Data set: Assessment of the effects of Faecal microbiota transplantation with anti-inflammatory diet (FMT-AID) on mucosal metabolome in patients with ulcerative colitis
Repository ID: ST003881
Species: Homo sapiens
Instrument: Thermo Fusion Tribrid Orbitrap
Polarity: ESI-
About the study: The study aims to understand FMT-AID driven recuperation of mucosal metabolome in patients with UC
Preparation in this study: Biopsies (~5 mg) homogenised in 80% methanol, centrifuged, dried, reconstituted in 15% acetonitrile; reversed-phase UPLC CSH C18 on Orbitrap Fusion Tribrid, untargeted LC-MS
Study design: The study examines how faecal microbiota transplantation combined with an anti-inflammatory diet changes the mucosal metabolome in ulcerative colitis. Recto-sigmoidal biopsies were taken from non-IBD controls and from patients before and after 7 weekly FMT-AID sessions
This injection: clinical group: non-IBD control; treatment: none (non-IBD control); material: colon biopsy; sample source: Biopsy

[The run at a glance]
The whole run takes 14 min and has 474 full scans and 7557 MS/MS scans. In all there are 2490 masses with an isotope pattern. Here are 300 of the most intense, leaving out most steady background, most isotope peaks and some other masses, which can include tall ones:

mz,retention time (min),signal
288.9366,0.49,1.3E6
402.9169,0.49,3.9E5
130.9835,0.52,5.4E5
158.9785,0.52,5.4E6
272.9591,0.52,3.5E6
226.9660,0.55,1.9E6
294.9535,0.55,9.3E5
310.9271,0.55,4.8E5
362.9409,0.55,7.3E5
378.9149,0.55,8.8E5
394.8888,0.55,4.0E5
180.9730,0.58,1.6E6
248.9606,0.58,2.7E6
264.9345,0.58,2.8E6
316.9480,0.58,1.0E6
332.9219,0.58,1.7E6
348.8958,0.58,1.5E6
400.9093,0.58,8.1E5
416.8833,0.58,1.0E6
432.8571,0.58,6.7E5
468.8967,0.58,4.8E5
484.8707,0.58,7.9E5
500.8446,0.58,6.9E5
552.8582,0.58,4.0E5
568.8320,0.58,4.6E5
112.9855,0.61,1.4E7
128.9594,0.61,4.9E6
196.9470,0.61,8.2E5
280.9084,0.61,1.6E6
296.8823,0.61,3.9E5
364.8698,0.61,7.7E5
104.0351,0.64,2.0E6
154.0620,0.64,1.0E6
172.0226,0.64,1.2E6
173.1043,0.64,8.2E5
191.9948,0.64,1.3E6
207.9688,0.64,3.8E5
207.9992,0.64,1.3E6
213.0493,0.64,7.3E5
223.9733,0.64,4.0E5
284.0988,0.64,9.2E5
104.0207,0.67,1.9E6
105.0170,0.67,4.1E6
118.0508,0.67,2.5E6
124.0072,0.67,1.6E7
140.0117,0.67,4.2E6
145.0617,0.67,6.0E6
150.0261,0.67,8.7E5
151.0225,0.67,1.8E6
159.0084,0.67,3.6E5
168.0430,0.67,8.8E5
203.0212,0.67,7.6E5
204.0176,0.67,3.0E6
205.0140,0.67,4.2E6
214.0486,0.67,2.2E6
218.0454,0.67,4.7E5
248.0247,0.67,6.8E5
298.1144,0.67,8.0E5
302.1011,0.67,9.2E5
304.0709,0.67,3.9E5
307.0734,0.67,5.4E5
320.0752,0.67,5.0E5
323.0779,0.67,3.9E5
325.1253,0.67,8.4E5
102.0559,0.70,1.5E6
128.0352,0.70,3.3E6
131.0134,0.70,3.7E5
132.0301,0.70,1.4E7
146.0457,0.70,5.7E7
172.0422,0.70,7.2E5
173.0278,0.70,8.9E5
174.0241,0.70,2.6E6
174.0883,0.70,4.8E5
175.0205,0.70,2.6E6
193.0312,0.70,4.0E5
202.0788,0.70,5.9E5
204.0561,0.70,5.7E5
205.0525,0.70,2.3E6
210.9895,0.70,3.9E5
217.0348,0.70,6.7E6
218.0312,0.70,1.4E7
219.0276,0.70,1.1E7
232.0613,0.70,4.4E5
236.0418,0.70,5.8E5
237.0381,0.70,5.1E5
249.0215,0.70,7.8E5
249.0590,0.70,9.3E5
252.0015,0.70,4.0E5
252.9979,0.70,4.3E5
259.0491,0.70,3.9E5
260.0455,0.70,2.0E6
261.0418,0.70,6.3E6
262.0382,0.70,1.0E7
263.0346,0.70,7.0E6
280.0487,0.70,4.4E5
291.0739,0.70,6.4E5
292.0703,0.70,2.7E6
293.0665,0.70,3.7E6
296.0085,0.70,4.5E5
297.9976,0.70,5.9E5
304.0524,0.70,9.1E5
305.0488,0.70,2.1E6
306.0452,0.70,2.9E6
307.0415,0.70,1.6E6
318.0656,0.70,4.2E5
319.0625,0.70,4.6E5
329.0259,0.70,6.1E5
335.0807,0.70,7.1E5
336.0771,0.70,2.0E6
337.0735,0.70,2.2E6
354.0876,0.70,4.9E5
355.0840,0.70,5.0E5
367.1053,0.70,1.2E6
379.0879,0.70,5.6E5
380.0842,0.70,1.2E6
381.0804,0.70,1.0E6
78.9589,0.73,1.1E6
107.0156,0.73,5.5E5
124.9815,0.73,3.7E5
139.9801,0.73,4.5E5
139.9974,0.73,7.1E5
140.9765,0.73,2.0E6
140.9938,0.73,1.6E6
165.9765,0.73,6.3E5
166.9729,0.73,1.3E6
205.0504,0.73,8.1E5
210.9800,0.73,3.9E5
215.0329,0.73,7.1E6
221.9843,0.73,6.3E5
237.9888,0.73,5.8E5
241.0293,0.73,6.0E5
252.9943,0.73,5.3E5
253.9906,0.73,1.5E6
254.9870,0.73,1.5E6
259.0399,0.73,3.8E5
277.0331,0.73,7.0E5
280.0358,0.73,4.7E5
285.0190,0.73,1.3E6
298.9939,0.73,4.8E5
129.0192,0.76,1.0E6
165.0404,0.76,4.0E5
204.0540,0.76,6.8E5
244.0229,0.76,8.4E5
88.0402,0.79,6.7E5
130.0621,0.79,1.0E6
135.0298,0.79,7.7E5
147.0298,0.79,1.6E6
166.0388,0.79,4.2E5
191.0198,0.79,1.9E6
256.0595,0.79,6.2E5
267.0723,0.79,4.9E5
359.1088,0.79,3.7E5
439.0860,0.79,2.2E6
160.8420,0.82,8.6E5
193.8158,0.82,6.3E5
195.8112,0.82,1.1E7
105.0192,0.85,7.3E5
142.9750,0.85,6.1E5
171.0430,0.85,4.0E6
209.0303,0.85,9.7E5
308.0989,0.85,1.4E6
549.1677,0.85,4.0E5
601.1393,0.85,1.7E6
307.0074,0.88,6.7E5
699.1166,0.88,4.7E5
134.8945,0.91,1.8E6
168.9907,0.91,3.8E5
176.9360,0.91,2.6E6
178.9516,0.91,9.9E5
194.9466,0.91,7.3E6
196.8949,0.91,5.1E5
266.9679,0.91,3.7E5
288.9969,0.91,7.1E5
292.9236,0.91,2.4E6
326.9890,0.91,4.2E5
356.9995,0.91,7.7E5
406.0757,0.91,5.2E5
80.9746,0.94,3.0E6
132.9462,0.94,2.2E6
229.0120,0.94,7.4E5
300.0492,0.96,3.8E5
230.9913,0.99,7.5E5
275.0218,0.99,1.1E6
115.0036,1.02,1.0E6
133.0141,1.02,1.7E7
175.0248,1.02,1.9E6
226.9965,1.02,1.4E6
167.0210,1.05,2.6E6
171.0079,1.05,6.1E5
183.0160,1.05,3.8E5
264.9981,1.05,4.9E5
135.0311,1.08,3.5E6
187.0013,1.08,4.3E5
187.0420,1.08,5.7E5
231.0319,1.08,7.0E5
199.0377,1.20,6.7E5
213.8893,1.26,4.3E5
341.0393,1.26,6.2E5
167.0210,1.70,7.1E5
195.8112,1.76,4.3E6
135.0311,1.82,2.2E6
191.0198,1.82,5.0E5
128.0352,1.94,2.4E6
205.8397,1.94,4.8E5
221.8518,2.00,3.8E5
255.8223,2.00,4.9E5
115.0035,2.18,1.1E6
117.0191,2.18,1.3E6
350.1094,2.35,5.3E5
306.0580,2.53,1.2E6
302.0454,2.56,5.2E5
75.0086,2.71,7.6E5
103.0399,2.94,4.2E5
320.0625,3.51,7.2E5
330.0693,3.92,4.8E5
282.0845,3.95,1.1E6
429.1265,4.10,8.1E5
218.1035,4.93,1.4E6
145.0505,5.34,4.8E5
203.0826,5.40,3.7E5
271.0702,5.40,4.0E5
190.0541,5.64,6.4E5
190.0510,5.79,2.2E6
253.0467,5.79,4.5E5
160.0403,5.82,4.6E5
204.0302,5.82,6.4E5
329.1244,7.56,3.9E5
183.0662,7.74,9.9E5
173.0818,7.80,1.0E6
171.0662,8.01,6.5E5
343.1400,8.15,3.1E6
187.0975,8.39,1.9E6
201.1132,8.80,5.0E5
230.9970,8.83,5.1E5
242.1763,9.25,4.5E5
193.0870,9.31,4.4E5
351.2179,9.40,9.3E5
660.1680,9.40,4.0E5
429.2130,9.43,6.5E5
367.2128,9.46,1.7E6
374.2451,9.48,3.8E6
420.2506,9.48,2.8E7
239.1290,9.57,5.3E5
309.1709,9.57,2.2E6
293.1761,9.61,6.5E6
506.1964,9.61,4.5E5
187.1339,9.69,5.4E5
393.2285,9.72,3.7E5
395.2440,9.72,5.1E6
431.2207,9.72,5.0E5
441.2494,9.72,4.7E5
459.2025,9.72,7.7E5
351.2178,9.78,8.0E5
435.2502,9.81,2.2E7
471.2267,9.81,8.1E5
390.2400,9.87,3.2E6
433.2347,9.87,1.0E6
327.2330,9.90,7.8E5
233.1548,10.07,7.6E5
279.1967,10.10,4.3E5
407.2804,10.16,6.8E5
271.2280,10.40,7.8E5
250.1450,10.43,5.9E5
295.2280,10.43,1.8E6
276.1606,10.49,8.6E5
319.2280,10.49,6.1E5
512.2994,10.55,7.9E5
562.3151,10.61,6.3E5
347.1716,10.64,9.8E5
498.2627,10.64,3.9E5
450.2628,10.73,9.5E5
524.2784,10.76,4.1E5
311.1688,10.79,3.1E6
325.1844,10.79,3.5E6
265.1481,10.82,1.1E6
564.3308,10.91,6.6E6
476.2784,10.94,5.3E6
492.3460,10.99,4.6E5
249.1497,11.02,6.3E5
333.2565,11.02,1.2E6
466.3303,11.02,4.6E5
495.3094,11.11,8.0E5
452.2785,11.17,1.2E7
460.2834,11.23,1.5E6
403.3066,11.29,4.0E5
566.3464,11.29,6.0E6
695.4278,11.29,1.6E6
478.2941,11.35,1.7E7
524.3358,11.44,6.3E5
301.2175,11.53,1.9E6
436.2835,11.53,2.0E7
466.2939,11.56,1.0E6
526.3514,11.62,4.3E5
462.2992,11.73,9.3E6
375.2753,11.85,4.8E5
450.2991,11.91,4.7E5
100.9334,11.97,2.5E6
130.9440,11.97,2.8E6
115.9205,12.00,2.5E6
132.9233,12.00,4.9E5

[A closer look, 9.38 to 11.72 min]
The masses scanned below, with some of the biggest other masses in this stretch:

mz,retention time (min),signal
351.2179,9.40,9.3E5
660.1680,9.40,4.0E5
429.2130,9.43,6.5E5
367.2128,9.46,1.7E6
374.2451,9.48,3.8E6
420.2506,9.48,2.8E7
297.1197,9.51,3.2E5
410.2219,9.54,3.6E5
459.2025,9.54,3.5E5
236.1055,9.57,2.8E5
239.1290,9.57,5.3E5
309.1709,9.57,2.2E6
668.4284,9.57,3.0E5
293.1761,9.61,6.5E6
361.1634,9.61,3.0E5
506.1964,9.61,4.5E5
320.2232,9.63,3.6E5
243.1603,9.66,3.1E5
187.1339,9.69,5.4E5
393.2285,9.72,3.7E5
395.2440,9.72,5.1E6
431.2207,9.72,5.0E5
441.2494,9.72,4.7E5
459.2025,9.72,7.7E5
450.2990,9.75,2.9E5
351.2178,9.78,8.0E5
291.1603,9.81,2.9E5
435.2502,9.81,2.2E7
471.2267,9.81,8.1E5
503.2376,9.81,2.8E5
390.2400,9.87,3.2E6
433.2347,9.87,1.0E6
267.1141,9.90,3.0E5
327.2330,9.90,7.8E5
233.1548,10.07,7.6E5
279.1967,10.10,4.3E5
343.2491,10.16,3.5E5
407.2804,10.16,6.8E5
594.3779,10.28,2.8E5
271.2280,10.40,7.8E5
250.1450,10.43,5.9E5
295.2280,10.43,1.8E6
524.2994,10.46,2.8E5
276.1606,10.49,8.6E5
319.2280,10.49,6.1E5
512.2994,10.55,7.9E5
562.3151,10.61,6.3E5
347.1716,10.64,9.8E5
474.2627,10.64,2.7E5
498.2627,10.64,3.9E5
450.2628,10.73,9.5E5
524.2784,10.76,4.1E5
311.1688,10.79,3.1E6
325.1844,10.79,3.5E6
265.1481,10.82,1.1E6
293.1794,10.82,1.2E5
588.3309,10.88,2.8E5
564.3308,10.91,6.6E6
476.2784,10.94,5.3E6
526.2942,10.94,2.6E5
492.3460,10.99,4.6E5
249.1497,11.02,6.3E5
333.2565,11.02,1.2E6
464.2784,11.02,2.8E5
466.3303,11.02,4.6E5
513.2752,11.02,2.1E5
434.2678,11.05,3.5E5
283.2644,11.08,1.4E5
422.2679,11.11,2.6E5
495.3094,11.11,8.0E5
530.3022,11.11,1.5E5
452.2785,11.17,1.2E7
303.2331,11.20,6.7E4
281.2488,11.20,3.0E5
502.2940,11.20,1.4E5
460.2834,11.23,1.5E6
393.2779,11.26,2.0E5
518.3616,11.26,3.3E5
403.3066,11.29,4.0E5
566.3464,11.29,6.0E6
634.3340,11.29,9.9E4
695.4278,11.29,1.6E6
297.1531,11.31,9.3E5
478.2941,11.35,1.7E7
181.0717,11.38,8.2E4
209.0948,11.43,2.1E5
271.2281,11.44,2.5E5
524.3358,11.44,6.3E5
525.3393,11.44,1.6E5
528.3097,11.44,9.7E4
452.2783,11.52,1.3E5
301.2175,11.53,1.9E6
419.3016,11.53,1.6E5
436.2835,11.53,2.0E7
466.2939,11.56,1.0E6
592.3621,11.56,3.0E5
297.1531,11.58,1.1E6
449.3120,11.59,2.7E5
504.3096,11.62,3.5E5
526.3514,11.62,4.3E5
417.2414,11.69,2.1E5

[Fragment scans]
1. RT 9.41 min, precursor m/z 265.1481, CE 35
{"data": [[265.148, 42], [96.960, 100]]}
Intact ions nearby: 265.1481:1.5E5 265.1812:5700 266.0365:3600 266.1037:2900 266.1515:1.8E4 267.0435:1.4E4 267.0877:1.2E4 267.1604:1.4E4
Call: [M-H]- of C12H26O4S; probably Dodecyl sulfate, CCCCCCCCCCCCOS(=O)(=O)O or a near isomer. Estimated probability 0.88. Likely class: Organic sulfuric acids and derivatives.
Fragment ions:
  265.148 C12H25O4S- (precursor)
  96.960 HO4S-

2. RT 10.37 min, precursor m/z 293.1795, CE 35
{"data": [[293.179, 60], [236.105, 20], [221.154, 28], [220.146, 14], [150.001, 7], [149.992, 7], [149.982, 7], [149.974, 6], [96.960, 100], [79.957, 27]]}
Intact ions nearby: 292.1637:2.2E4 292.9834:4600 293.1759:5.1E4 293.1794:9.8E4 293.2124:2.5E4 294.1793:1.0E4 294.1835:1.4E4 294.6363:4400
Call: Ion C14H29O4S-, likely [M-H]- of C14H30O4S; structure open. Estimated probability 0.97. Likely class: Organic sulfuric acids and derivatives.
Fragment ions:
  293.179 C14H29O4S- (precursor)
  221.154 C14H21O2-
  96.960 HO4S-

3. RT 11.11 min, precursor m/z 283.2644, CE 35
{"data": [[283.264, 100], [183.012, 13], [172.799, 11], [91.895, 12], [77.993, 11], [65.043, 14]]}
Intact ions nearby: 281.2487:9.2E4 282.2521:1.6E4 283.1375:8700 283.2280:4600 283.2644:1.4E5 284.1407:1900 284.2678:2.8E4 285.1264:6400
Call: Ion formula probably C18H35O2-.

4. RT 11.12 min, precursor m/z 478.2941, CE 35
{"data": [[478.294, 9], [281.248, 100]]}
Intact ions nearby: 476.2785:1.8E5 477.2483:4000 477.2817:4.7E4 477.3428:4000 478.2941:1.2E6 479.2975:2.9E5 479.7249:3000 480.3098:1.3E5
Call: Lipid: LPE 18:1 (C23H46NO7P, [M-H]-). The chain is known only by its carbons and double bonds.
Fragment ions:
  478.294 C23H45NO7P- (precursor)
  281.248 C18H33O2-

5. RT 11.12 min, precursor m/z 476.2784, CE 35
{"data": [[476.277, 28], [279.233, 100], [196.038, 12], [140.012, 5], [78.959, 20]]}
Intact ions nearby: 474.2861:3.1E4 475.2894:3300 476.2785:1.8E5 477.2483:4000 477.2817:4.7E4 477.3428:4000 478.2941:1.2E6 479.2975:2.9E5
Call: Fragments are those of a lysophosphatidylethanolamine. Mass fits LPE 18:2, C23H44NO7P, as [M-H]-.
Fragment ions:
  476.277 C23H43NO7P- (precursor)
  279.233 C18H31O2-
  196.038 C5H11NO5P-
  140.012 C2H7NO4P-
  78.959 O3P-

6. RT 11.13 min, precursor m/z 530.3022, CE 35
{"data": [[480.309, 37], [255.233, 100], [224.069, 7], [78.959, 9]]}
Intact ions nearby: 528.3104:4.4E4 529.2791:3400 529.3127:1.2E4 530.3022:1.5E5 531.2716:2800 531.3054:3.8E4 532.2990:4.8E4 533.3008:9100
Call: Likely the lipid LPC 16:0 (C24H50NO7P, [M+Cl]-). Estimated probability 0.85.
Fragment ions:
  255.233 C16H31O2-

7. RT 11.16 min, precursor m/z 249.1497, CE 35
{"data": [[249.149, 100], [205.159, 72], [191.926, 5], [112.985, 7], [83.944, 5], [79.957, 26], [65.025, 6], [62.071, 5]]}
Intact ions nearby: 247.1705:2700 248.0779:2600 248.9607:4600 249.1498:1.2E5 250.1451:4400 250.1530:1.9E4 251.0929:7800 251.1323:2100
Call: Ion C15H21O3-, likely [M-H]- of C15H22O3; structure open. Estimated probability 0.98.
Fragment ions:
  249.149 C15H21O3- (precursor)
  205.159 C14H21O-
  65.025 CH5O3-
Structure candidates for C15H22O3 [M-H]-, most likely first:
  3,5-Di-Tert-Butyl-4-Hydroxybenzoic Acid, CC(C)(C)c1cc(C(=O)O)cc(C(C)(C)C)c1O, p=0.24
  3,5-ditert-butyl-2-hydroxybenzoic acid, CC(C)(C)c1cc(C(=O)O)c(O)c(C(C)(C)C)c1, p=0.06
  none of these, p=0.70

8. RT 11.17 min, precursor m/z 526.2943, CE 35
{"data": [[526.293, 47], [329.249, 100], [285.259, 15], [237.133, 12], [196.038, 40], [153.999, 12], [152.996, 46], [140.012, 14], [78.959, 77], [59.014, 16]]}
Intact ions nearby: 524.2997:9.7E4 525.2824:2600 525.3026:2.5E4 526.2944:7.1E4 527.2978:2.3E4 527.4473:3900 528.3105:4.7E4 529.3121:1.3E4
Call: Lipid: LPE 22:5 (C27H46NO7P, [M-H]-).
Fragment ions:
  526.293 C27H45NO7P- (precursor)
  285.259 C21H33-
  196.038 C5H11NO5P-
  152.996 C3H6O5P-
  140.012 C2H7NO4P-
  78.959 O3P-
  59.014 C2H3O2-

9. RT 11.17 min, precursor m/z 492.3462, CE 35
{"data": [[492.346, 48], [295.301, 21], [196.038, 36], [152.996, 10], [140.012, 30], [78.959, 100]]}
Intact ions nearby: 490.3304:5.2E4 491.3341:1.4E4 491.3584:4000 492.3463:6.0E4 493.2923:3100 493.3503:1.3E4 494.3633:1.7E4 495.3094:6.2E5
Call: The ion is C25H51NO6P-. Estimated probability 1.00. Likely class: Glycerophospholipids.
Fragment ions:
  492.346 C25H51NO6P- (precursor)
  295.301 C20H39O-
  196.038 C5H11NO5P-
  152.996 C3H6O5P-
  140.012 C2H7NO4P-
  78.959 O3P-

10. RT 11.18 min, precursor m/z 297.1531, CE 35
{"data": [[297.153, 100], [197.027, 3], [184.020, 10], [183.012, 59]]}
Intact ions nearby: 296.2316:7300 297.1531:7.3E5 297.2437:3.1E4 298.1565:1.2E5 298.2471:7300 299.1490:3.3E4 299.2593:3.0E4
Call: Ion C16H25O3S-, likely [M-H]- of C16H26O3S; structure open. Estimated probability 1.00. Likely class: Benzene and substituted derivatives.
Fragment ions:
  297.153 C16H25O3S- (precursor)
  197.027 C9H9O3S-
  184.020 C8H8O3S-•
  183.012 C8H7O3S-
Structure candidates for C16H26O3S [M-H]-, most likely first:
  4-decan-3-ylbenzenesulfonic acid, CCCCCCCC(CC)c1ccc(S(=O)(=O)O)cc1, p=0.19
  4-decan-2-ylbenzenesulfonic acid, CCCCCCCCC(C)c1ccc(S(=O)(=O)O)cc1, p=0.07
  4-decylbenzenesulfonic acid, CCCCCCCCCCc1ccc(S(=O)(=O)O)cc1, p=0.05
  4-decan-5-ylbenzenesulfonic acid, CCCCCC(CCCC)c1ccc(S(=O)(=O)O)cc1, p=0.04
  C10-LAS, CCCCCCC(CCC)c1ccc(S(=O)(=O)O)cc1, p=0.04
  none of these, p=0.61

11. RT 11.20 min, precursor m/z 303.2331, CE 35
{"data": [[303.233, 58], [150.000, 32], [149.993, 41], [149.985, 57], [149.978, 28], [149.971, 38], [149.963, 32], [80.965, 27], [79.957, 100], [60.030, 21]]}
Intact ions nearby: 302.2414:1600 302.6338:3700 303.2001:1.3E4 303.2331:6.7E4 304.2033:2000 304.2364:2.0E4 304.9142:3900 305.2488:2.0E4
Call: Ion formula probably C20H31O2-. This scan alone may not settle the call. Much of the strong signal is not assigned to this ion.

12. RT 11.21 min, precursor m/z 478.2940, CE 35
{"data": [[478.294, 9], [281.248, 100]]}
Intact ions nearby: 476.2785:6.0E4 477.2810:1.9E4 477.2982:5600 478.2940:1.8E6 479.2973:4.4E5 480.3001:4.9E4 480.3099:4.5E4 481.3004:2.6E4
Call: Level 3: LPE 18:1 | C23H46NO7P | [M-H]-. Double-bond position and branching are not determined.
Fragment ions:
  478.294 C23H45NO7P- (precursor)
  281.248 C18H33O2-

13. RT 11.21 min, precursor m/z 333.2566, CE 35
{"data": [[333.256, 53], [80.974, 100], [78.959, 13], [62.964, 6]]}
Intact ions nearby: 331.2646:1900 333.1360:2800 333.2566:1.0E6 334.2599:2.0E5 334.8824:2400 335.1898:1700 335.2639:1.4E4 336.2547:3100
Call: Ion C18H38O3P-, likely [M-H]- of C18H39O3P; structure open. Estimated probability 0.95.
Fragment ions:
  333.256 C18H38O3P- (precursor)
  80.974 H2O3P-
  78.959 O3P-
Structure candidates for C18H39O3P [M-H]-, most likely first:
  CCCCCCCCCCCCCCCCCCO[PH](=O)O, p=0.29
  octadecan-3-yl dihydrogen phosphite, CCCCCCCCCCCCCCCC(CC)OP(O)O, p=0.03
  CC(C)CCCCCCCCCCCCCCCOP(O)O (in silico), p=0.03
  none of these, p=0.65

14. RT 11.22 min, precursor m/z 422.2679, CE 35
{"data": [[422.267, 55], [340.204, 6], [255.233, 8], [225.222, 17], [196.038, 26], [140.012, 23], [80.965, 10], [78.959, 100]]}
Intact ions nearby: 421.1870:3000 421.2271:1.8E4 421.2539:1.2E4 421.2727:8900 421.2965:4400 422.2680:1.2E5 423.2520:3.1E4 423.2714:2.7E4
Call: Ion C20H41NO6P-, likely [M-H]- of C20H42NO6P; structure open. Estimated probability 0.98. Likely class: Glycerophospholipids.
Fragment ions:
  422.267 C20H41NO6P- (precursor)
  340.204 C18H31NO3P-
  255.233 C16H31O2-
  225.222 C15H29O-
  196.038 C5H11NO5P-
  140.012 C2H7NO4P-
  78.959 O3P-

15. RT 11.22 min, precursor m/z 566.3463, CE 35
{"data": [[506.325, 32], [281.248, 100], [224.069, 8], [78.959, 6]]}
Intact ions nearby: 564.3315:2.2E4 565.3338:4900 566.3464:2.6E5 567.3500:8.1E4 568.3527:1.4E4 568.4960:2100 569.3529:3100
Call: Level 3: LPC 18:1 | C26H52NO7P | [M+HCOO]-.
Fragment ions:
  506.325 C25H49NO7P-
  281.248 C18H33O2-
  224.069 C7H15NO5P-
  78.959 O3P-

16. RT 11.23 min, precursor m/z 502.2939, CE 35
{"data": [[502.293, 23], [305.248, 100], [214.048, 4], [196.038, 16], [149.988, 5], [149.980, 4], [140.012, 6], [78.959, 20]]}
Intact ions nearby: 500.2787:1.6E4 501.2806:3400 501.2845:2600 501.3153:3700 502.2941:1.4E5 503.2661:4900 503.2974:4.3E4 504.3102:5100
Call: Fragments are those of a lysophosphatidylethanolamine. Mass fits LPE 20:3, C25H46NO7P, as [M-H]-. Double-bond position and branching are not determined.
Fragment ions:
  502.293 C25H45NO7P- (precursor)
  305.248 C20H33O2-
  214.048 C5H13NO6P-
  196.038 C5H11NO5P-
  140.012 C2H7NO4P-
  78.959 O3P-

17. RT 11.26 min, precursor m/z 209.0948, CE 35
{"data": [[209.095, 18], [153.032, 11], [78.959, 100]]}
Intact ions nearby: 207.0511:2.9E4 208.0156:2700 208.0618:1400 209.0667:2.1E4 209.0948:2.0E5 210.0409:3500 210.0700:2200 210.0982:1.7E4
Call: Ion C8H18O4P-, likely [M-H]- of C8H19O4P; structure open. Estimated probability 0.94. Likely class: Organic phosphoric acids and derivatives.
Fragment ions:
  209.095 C8H18O4P- (precursor)
  153.032 C4H10O4P-
  78.959 O3P-
Structure candidates for C8H19O4P [M-H]-, most likely first:
  Di-n-butyl phosphate, CCCCOP(=O)(O)OCCCC, p=0.36
  Octyl dihydrogen phosphate, CCCCCCCCOP(=O)(O)O, p=0.06
  none of these, p=0.58

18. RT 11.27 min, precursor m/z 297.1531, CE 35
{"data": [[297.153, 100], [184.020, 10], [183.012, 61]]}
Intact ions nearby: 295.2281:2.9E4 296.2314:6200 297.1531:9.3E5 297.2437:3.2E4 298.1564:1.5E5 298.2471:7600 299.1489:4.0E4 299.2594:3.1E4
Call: Ion C16H25O3S-, likely [M-H]- of C16H26O3S; structure open. Estimated probability 1.00. Likely class: Benzene and substituted derivatives.
Fragment ions:
  297.153 C16H25O3S- (precursor)
  184.020 C8H8O3S-•
  183.012 C8H7O3S-
Structure candidates for C16H26O3S [M-H]-, most likely first:
  4-decan-3-ylbenzenesulfonic acid, CCCCCCCC(CC)c1ccc(S(=O)(=O)O)cc1, p=0.19
  4-decan-2-ylbenzenesulfonic acid, CCCCCCCCC(C)c1ccc(S(=O)(=O)O)cc1, p=0.07
  4-decylbenzenesulfonic acid, CCCCCCCCCCc1ccc(S(=O)(=O)O)cc1, p=0.05
  4-decan-5-ylbenzenesulfonic acid, CCCCCC(CCCC)c1ccc(S(=O)(=O)O)cc1, p=0.04
  C10-LAS, CCCCCCC(CCC)c1ccc(S(=O)(=O)O)cc1, p=0.04
  none of these, p=0.61

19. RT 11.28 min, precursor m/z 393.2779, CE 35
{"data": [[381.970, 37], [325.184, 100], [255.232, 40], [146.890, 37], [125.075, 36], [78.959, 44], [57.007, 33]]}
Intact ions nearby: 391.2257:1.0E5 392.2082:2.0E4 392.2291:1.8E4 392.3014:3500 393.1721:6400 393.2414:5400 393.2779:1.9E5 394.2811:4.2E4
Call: The ion is C20H42O5P-. This ion alone may not settle the call. Much of the strong signal is not assigned to this ion.

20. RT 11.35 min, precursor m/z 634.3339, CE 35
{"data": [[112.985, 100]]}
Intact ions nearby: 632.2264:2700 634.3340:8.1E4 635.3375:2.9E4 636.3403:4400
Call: Appears at about the same time as scan 15, and together they fit one molecule, C26H52NO7P, as [M+HCOO]- there and [M+HCOO+HCOONa]- here. That would make the ion C28H54NNaO11P-.
Fragment ions:
  112.985 C2H2NaO4-

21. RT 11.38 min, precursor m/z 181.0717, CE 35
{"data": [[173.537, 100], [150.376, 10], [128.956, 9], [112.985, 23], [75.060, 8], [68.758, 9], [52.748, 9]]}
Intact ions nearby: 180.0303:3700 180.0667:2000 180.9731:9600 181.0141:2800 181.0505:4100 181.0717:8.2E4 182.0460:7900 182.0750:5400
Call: Ion formula probably C6H13O6-. Much of the strong signal is not assigned to this ion.

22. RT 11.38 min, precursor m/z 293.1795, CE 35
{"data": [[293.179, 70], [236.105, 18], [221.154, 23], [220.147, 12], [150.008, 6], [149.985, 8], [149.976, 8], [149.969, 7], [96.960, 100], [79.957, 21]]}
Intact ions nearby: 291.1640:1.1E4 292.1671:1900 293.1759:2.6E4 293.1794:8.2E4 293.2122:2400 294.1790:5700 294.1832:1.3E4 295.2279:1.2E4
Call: Ion formula probably C14H29O4S-. This spectrum alone may not be enough to confirm it. Estimated probability 0.71.
Fragment ions:
  293.179 C14H29O4S- (precursor)
  221.154 C14H21O2-
  96.960 HO4S-
Structure candidates for C14H30O4S [M-H]-, most likely first:
  Myristyl sulfate, CCCCCCCCCCCCCCOS(=O)(=O)O, p=0.18
  sodium-tetradecyl-sulfate, CCCCC(CC)CCC(CC(C)C)OS(=O)(=O)O, p=0.10
  none of these, p=0.72

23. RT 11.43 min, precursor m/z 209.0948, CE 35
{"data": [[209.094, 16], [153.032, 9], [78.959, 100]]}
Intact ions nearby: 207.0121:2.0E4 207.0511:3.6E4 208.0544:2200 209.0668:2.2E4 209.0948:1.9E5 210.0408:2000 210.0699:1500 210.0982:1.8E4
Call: Ion C8H18O4P-, likely [M-H]- of C8H19O4P; structure open. Estimated probability 0.90. Likely class: Organic phosphoric acids and derivatives.
Fragment ions:
  209.094 C8H18O4P- (precursor)
  153.032 C4H10O4P-
  78.959 O3P-
Structure candidates for C8H19O4P [M-H]-, most likely first:
  Di-n-butyl phosphate, CCCCOP(=O)(O)OCCCC, p=0.36
  Octyl dihydrogen phosphate, CCCCCCCCOP(=O)(O)O, p=0.08
  none of these, p=0.56

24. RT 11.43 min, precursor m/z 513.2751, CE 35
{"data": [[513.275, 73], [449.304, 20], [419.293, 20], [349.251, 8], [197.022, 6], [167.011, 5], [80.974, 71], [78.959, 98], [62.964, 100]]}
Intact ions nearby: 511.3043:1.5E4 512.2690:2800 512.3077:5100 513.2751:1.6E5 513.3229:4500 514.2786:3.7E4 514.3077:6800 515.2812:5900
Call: Level 4: C23H47O8P2-.
Fragment ions:
  513.275 C23H47O8P2- (precursor)
  419.293 C22H44O5P-
  349.251 C18H38O4P-
  167.011 C4H8O5P-
  80.974 H2O3P-
  78.959 O3P-

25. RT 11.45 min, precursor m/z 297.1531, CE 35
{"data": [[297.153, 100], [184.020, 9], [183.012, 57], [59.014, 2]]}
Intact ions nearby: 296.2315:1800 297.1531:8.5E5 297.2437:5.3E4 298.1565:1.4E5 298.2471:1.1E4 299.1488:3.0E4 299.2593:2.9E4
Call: Ion C16H25O3S-, likely [M-H]- of C16H26O3S; structure open. Estimated probability 1.00. Likely class: Benzene and substituted derivatives.
Fragment ions:
  297.153 C16H25O3S- (precursor)
  184.020 C8H8O3S-•
  183.012 C8H7O3S-
  59.014 C2H3O2-
Structure candidates for C16H26O3S [M-H]-, most likely first:
  4-decan-3-ylbenzenesulfonic acid, CCCCCCCC(CC)c1ccc(S(=O)(=O)O)cc1, p=0.19
  4-decan-2-ylbenzenesulfonic acid, CCCCCCCCC(C)c1ccc(S(=O)(=O)O)cc1, p=0.07
  4-decylbenzenesulfonic acid, CCCCCCCCCCc1ccc(S(=O)(=O)O)cc1, p=0.05
  4-decan-5-ylbenzenesulfonic acid, CCCCCC(CCCC)c1ccc(S(=O)(=O)O)cc1, p=0.04
  C10-LAS, CCCCCCC(CCC)c1ccc(S(=O)(=O)O)cc1, p=0.04
  none of these, p=0.61

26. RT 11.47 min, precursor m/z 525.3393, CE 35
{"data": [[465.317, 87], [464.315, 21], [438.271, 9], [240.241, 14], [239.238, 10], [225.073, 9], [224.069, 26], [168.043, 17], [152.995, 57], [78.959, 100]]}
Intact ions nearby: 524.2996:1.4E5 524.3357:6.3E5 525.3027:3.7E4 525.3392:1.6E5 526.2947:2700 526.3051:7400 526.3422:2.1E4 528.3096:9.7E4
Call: A weak lead: LPC O-16:1, C24H50NO6P, [M+HCOO]-. What was isolated is the M+1 isotope of that ion. Estimated probability 0.59.

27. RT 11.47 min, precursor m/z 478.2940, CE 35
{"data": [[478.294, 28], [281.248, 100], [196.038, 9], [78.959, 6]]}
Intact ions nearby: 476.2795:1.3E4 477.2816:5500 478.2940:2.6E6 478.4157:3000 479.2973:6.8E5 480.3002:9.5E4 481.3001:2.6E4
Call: LPE 18:1, C23H46NO7P, [M-H]-; lysophosphatidylethanolamine by its class-specific fragments.
Fragment ions:
  478.294 C23H45NO7P- (precursor)
  281.248 C18H33O2-
  196.038 C5H11NO5P-
  78.959 O3P-

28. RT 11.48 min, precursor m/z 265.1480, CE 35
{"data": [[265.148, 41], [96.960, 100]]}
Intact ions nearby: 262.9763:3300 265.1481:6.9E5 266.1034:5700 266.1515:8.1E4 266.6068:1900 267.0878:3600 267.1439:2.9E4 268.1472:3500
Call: [M-H]- of C12H26O4S: Dodecyl sulfate, CCCCCCCCCCCCOS(=O)(=O)O, or an isomer much like it. Estimated probability 0.91. Likely class: Organic sulfuric acids and derivatives.
Fragment ions:
  265.148 C12H25O4S- (precursor)
  96.960 HO4S-

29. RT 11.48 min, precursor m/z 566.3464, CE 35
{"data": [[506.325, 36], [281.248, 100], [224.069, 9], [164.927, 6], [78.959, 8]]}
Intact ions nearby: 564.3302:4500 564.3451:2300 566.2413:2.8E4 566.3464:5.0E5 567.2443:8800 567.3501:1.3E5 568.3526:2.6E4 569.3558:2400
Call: Fragments are those of a lysophosphatidylcholine. Mass fits LPC 18:1, C26H52NO7P, as [M+HCOO]-. The chain is known only by its carbons and double bonds.
Fragment ions:
  506.325 C25H49NO7P-
  281.248 C18H33O2-
  224.069 C7H15NO5P-
  78.959 O3P-

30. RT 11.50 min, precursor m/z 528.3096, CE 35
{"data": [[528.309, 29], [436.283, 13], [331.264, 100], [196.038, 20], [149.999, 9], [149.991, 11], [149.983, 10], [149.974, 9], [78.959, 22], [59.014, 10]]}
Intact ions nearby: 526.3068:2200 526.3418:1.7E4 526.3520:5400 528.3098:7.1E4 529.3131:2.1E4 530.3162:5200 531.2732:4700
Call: Lipid: LPE 22:4 (C27H48NO7P, [M-H]-).
Fragment ions:
  528.309 C27H47NO7P- (precursor)
  436.283 C21H43NO6P-
  331.264 C22H35O2-
  196.038 C5H11NO5P-
  78.959 O3P-
  59.014 C2H3O2-

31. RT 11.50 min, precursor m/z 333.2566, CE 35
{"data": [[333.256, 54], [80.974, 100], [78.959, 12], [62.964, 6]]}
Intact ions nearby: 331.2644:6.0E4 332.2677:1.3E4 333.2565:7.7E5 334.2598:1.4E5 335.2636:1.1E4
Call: Ion C18H38O3P-, likely [M-H]- of C18H39O3P; structure open. Estimated probability 0.95.
Fragment ions:
  333.256 C18H38O3P- (precursor)
  80.974 H2O3P-
  78.959 O3P-
Structure candidates for C18H39O3P [M-H]-, most likely first:
  CCCCCCCCCCCCCCCCCCO[PH](=O)O, p=0.29
  octadecan-3-yl dihydrogen phosphite, CCCCCCCCCCCCCCCC(CC)OP(O)O, p=0.03
  CC(C)CCCCCCCCCCCCCCCOP(O)O (in silico), p=0.03
  none of these, p=0.65

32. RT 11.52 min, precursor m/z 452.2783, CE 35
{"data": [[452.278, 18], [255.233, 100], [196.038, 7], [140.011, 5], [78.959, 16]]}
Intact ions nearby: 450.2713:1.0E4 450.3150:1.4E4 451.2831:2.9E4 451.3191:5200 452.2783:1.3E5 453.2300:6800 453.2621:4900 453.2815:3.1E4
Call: Fragments are those of a lysophosphatidylethanolamine. Mass fits LPE 16:0, C21H44NO7P, as [M-H]-.
Fragment ions:
  452.278 C21H43NO7P- (precursor)
  255.233 C16H31O2-
  196.038 C5H11NO5P-
  140.011 C2H7NO4P-
  78.959 O3P-

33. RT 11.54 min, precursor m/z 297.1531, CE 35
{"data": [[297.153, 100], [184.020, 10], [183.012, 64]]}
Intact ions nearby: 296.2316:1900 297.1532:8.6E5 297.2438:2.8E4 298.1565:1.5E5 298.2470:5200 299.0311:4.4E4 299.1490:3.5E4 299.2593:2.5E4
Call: Ion C16H25O3S-, likely [M-H]- of C16H26O3S; structure open. Estimated probability 1.00. Likely class: Benzene and substituted derivatives.
Fragment ions:
  297.153 C16H25O3S- (precursor)
  184.020 C8H8O3S-•
  183.012 C8H7O3S-
Structure candidates for C16H26O3S [M-H]-, most likely first:
  4-decan-3-ylbenzenesulfonic acid, CCCCCCCC(CC)c1ccc(S(=O)(=O)O)cc1, p=0.19
  4-decan-2-ylbenzenesulfonic acid, CCCCCCCCC(C)c1ccc(S(=O)(=O)O)cc1, p=0.07
  4-decylbenzenesulfonic acid, CCCCCCCCCCc1ccc(S(=O)(=O)O)cc1, p=0.05
  4-decan-5-ylbenzenesulfonic acid, CCCCCC(CCCC)c1ccc(S(=O)(=O)O)cc1, p=0.04
  C10-LAS, CCCCCCC(CCC)c1ccc(S(=O)(=O)O)cc1, p=0.04
  none of these, p=0.61

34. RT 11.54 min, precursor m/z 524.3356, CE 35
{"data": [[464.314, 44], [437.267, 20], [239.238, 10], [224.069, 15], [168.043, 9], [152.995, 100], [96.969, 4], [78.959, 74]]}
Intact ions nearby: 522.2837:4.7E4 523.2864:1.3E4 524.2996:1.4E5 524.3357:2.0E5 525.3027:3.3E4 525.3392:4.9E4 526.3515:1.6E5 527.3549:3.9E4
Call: Ion formula probably C25H51NO8P-. Estimated probability 0.77.
Fragment ions:
  464.314 C23H47NO6P-
  437.267 C21H42O7P-
  239.238 C16H31O-
  224.069 C7H15NO5P-
  168.043 C4H11NO4P-
  152.995 C3H6O5P-
  96.969 H2O4P-
  78.959 O3P-

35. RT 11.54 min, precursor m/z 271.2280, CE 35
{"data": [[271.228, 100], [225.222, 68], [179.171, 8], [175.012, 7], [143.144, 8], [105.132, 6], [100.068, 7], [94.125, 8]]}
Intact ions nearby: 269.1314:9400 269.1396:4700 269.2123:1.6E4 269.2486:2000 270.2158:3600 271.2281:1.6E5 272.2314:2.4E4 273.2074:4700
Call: The ion is C16H31O3-. Estimated probability 0.98. Likely class: Fatty Acyls.
Fragment ions:
  271.228 C16H31O3- (precursor)
  225.222 C15H29O-
  143.144 C9H19O-

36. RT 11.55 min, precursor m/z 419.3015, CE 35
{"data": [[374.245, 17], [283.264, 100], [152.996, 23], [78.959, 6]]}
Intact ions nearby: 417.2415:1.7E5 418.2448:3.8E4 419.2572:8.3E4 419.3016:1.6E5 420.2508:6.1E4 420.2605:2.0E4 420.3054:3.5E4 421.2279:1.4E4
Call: Ion formula probably C22H43O7-. Estimated probability 0.74.
Fragment ions:
  283.264 C18H35O2-

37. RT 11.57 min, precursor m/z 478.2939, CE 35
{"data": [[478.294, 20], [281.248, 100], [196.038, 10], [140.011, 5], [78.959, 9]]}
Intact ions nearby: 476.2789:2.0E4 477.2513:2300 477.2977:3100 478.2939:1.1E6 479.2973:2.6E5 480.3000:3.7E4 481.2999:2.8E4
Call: Fragments are those of a lysophosphatidylethanolamine. Mass fits LPE 18:1, C23H46NO7P, as [M-H]-. The chain is known only by its carbons and double bonds.
Fragment ions:
  478.294 C23H45NO7P- (precursor)
  281.248 C18H33O2-
  196.038 C5H11NO5P-
  140.011 C2H7NO4P-
  78.959 O3P-

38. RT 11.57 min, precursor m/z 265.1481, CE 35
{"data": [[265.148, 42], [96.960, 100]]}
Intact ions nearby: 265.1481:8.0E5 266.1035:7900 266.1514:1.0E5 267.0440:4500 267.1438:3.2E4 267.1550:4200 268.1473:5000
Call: [M-H]- of C12H26O4S: Dodecyl sulfate, CCCCCCCCCCCCOS(=O)(=O)O, or an isomer much like it. Estimated probability 0.91. Likely class: Organic sulfuric acids and derivatives.
Fragment ions:
  265.148 C12H25O4S- (precursor)
  96.960 HO4S-

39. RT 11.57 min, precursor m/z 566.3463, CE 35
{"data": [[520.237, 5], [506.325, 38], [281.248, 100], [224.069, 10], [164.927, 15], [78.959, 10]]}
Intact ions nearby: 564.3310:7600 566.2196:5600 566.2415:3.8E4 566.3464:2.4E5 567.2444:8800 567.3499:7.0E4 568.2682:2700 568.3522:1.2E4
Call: LPC 18:1, C26H52NO7P, [M+HCOO]-; lysophosphatidylcholine by its class-specific fragments.
Fragment ions:
  506.325 C25H49NO7P-
  281.248 C18H33O2-
  224.069 C7H15NO5P-
  78.959 O3P-

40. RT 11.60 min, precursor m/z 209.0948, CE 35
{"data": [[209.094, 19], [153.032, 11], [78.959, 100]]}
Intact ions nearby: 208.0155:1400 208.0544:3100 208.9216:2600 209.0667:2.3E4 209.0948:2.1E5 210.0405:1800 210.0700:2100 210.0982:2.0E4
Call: Tentatively Di-n-butyl phosphate, CCCCOP(=O)(O)OCCCC or a related isomer (C8H19O4P, [M-H]-). Estimated probability 0.53. Likely class: Organic phosphoric acids and derivatives.
Fragment ions:
  209.094 C8H18O4P- (precursor)
  153.032 C4H10O4P-
  78.959 O3P-
Structure candidates for C8H19O4P [M-H]-, most likely first:
  Di-n-butyl phosphate, CCCCOP(=O)(O)OCCCC, p=0.45
  ditert-butyl hydrogen phosphate, CC(C)(C)OP(=O)(O)OC(C)(C)C, p=0.04
  bis(2-methylpropyl) hydrogen phosphate, CC(C)COP(=O)(O)OCC(C)C, p=0.04
  none of these, p=0.47

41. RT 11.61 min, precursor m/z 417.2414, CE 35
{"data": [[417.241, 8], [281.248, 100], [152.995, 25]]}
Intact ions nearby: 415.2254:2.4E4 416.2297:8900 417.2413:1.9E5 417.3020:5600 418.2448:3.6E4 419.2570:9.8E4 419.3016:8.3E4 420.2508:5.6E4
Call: Tentatively CPA(18:1(9Z)/0:0), CCCCCCCCC=CCCCCCCCC(=O)OCC1COP(=O)(O)O1 or a related isomer (C21H39O6P, [M-H]-). Estimated probability 0.66. Likely class: Glycerophospholipids.
Fragment ions:
  417.241 C21H38O6P- (precursor)
  281.248 C18H33O2-
  152.995 C3H6O5P-

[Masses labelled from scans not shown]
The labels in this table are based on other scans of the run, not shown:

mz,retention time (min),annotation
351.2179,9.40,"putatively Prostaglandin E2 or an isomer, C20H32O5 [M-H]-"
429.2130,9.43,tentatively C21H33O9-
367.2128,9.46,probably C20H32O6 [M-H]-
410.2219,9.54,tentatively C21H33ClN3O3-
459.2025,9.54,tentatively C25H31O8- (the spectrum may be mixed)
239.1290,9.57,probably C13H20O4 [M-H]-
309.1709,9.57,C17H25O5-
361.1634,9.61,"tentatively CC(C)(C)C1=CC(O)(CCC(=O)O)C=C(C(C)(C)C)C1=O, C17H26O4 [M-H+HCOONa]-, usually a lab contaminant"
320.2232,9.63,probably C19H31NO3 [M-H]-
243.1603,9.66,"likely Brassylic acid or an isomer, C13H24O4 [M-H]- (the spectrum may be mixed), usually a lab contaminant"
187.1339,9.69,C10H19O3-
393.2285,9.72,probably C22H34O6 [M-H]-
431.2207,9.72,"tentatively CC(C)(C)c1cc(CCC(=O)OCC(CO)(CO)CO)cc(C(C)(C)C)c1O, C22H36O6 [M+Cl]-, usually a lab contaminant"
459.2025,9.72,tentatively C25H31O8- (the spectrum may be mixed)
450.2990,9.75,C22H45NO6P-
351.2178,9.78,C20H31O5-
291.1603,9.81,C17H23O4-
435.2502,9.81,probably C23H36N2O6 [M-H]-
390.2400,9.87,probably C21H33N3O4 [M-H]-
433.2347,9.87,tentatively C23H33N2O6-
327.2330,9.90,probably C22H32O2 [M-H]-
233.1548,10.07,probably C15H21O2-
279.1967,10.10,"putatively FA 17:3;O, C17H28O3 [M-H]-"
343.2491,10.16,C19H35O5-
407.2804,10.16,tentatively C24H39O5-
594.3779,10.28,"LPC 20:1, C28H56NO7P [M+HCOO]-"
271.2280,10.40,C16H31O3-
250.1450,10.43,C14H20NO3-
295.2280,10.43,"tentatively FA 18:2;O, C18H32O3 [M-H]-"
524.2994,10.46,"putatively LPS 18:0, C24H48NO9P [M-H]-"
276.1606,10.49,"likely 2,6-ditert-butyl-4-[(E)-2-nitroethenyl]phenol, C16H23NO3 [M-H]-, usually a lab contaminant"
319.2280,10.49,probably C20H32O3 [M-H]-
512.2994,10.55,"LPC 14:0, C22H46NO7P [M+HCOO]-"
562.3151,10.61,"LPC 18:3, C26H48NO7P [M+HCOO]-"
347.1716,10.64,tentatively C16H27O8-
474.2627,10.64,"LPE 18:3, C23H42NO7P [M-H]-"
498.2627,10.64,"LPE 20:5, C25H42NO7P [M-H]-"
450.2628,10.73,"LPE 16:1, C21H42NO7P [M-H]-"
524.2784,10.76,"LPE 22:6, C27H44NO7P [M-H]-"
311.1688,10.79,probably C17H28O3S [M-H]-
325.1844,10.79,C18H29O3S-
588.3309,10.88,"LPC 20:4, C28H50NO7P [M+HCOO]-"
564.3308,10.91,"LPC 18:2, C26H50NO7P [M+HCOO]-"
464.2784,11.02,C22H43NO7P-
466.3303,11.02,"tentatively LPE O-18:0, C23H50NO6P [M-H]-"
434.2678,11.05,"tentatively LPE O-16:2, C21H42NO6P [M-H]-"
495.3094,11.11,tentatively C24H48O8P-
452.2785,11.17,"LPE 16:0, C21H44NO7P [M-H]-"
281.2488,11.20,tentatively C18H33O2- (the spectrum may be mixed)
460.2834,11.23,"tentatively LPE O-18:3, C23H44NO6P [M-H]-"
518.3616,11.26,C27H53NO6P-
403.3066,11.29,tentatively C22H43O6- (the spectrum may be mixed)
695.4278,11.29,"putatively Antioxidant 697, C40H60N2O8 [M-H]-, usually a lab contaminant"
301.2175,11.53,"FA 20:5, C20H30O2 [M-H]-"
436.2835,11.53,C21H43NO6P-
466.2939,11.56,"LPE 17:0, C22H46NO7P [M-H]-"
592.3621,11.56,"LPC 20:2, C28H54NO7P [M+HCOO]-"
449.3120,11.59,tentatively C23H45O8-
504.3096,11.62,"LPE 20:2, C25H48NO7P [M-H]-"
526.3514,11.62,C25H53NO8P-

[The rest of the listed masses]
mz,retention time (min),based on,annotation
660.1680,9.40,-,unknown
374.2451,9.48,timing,probably [M-H]- of the molecule that gives 410.2219 (tentatively C21H33N3O3)
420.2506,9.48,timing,probably [M+HCOO]- of the molecule that gives 410.2219 (tentatively C21H33N3O3)
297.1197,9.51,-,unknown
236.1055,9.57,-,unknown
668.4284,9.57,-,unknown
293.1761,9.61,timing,"probably [M-H]- of the molecule that gives 361.1634 (tentatively CC(C)(C)C1=CC(O)(CCC(=O)O)C=C(C(C)(C)C)C1=O), usually a lab contaminant"
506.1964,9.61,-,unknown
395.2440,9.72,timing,"probably [M-H]- of the molecule that gives 431.2207 (C22H36O6), usually a lab contaminant"
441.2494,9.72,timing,"probably [M+HCOO]- of the molecule that gives 431.2207 (C22H36O6), usually a lab contaminant"
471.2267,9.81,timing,probably [M+Cl]- of the molecule that gives 435.2502 (C23H36N2O6)
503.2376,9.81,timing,probably [M-H+HCOONa]- of the molecule that gives 435.2502 (C23H36N2O6)
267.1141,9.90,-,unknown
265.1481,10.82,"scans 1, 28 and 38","likely Dodecyl sulfate or an isomer, C12H26O4S [M-H]-, usually a lab contaminant"
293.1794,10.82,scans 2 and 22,probably C14H30O4S [M-H]-
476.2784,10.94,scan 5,"LPE 18:2, C23H44NO7P [M-H]-"
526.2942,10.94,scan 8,"LPE 22:5, C27H46NO7P [M-H]-"
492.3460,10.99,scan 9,C25H51NO6P-
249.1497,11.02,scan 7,probably C15H22O3 [M-H]-
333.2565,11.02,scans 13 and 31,probably C18H39O3P [M-H]-
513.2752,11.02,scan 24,C23H47O8P2-
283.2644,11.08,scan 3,tentatively C18H35O2-
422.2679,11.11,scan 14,probably C20H42NO6P [M-H]-
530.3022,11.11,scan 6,"likely LPC 16:0, C24H50NO7P [M+Cl]-"
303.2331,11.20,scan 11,tentatively C20H31O2- (the spectrum may be mixed)
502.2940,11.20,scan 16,"LPE 20:3, C25H46NO7P [M-H]-"
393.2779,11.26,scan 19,probably C20H42O5P- (the spectrum may be mixed)
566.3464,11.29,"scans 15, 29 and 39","LPC 18:1, C26H52NO7P [M+HCOO]-"
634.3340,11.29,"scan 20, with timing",probably [M+HCOO+HCOONa]- of the molecule that gives 566.3464 (LPC 18:1)
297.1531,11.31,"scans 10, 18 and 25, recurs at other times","probably C16H26O3S [M-H]- (perhaps background, or a peak's tail)"
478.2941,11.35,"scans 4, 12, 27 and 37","LPE 18:1, C23H46NO7P [M-H]-"
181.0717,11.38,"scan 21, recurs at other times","tentatively C6H13O6- (the spectrum may be mixed) (perhaps background, or a peak's tail)"
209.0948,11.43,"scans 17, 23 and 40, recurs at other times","tentatively Di-n-butyl phosphate or an isomer, C8H19O4P [M-H]-, usually a lab contaminant (perhaps background, or a peak's tail)"
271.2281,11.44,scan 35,C16H31O3-
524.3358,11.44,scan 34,tentatively C25H51NO8P-
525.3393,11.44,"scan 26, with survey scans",probably an isotope peak of 524.3358
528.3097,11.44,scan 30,"LPE 22:4, C27H48NO7P [M-H]-"
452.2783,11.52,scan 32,"LPE 16:0, C21H44NO7P [M-H]-"
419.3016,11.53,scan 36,tentatively C22H43O7-
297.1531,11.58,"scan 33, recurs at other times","probably C16H26O3S [M-H]- (perhaps background, or a peak's tail)"
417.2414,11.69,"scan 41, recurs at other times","tentatively CPA(18:1(9Z)/0:0) or an isomer, C21H39O6P [M-H]- (perhaps background, or a peak's tail)"

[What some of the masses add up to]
- At 9.54 min, 3 masses probably come from one molecule, C21H33N3O3: 410.2219 [M+Cl]-, 374.2451 [M-H]- and 420.2506 [M+HCOO]-.
- At 9.61 min, 2 masses probably come from one molecule, tentatively CC(C)(C)C1=CC(O)(CCC(=O)O)C=C(C(C)(C)C)C1=O (C17H26O4), usually a lab contaminant: 361.1634 [M-H+HCOONa]- and 293.1761 [M-H]-.
- At 9.72 min, 3 masses probably come from one molecule, tentatively CC(C)(C)c1cc(CCC(=O)OCC(CO)(CO)CO)cc(C(C)(C)C)c1O (C22H36O6), usually a lab contaminant: 431.2207 [M+Cl]-, 395.2440 [M-H]- and 441.2494 [M+HCOO]-.
- At 9.81 min, 3 masses probably come from one molecule, C23H36N2O6: 435.2502 [M-H]-, 471.2267 [M+Cl]- and 503.2376 [M-H+HCOONa]-.
- At 11.29 min, 2 masses probably come from one molecule, LPC 18:1 (C26H52NO7P): 566.3464 [M+HCOO]- and 634.3340 [M+HCOO+HCOONa]-.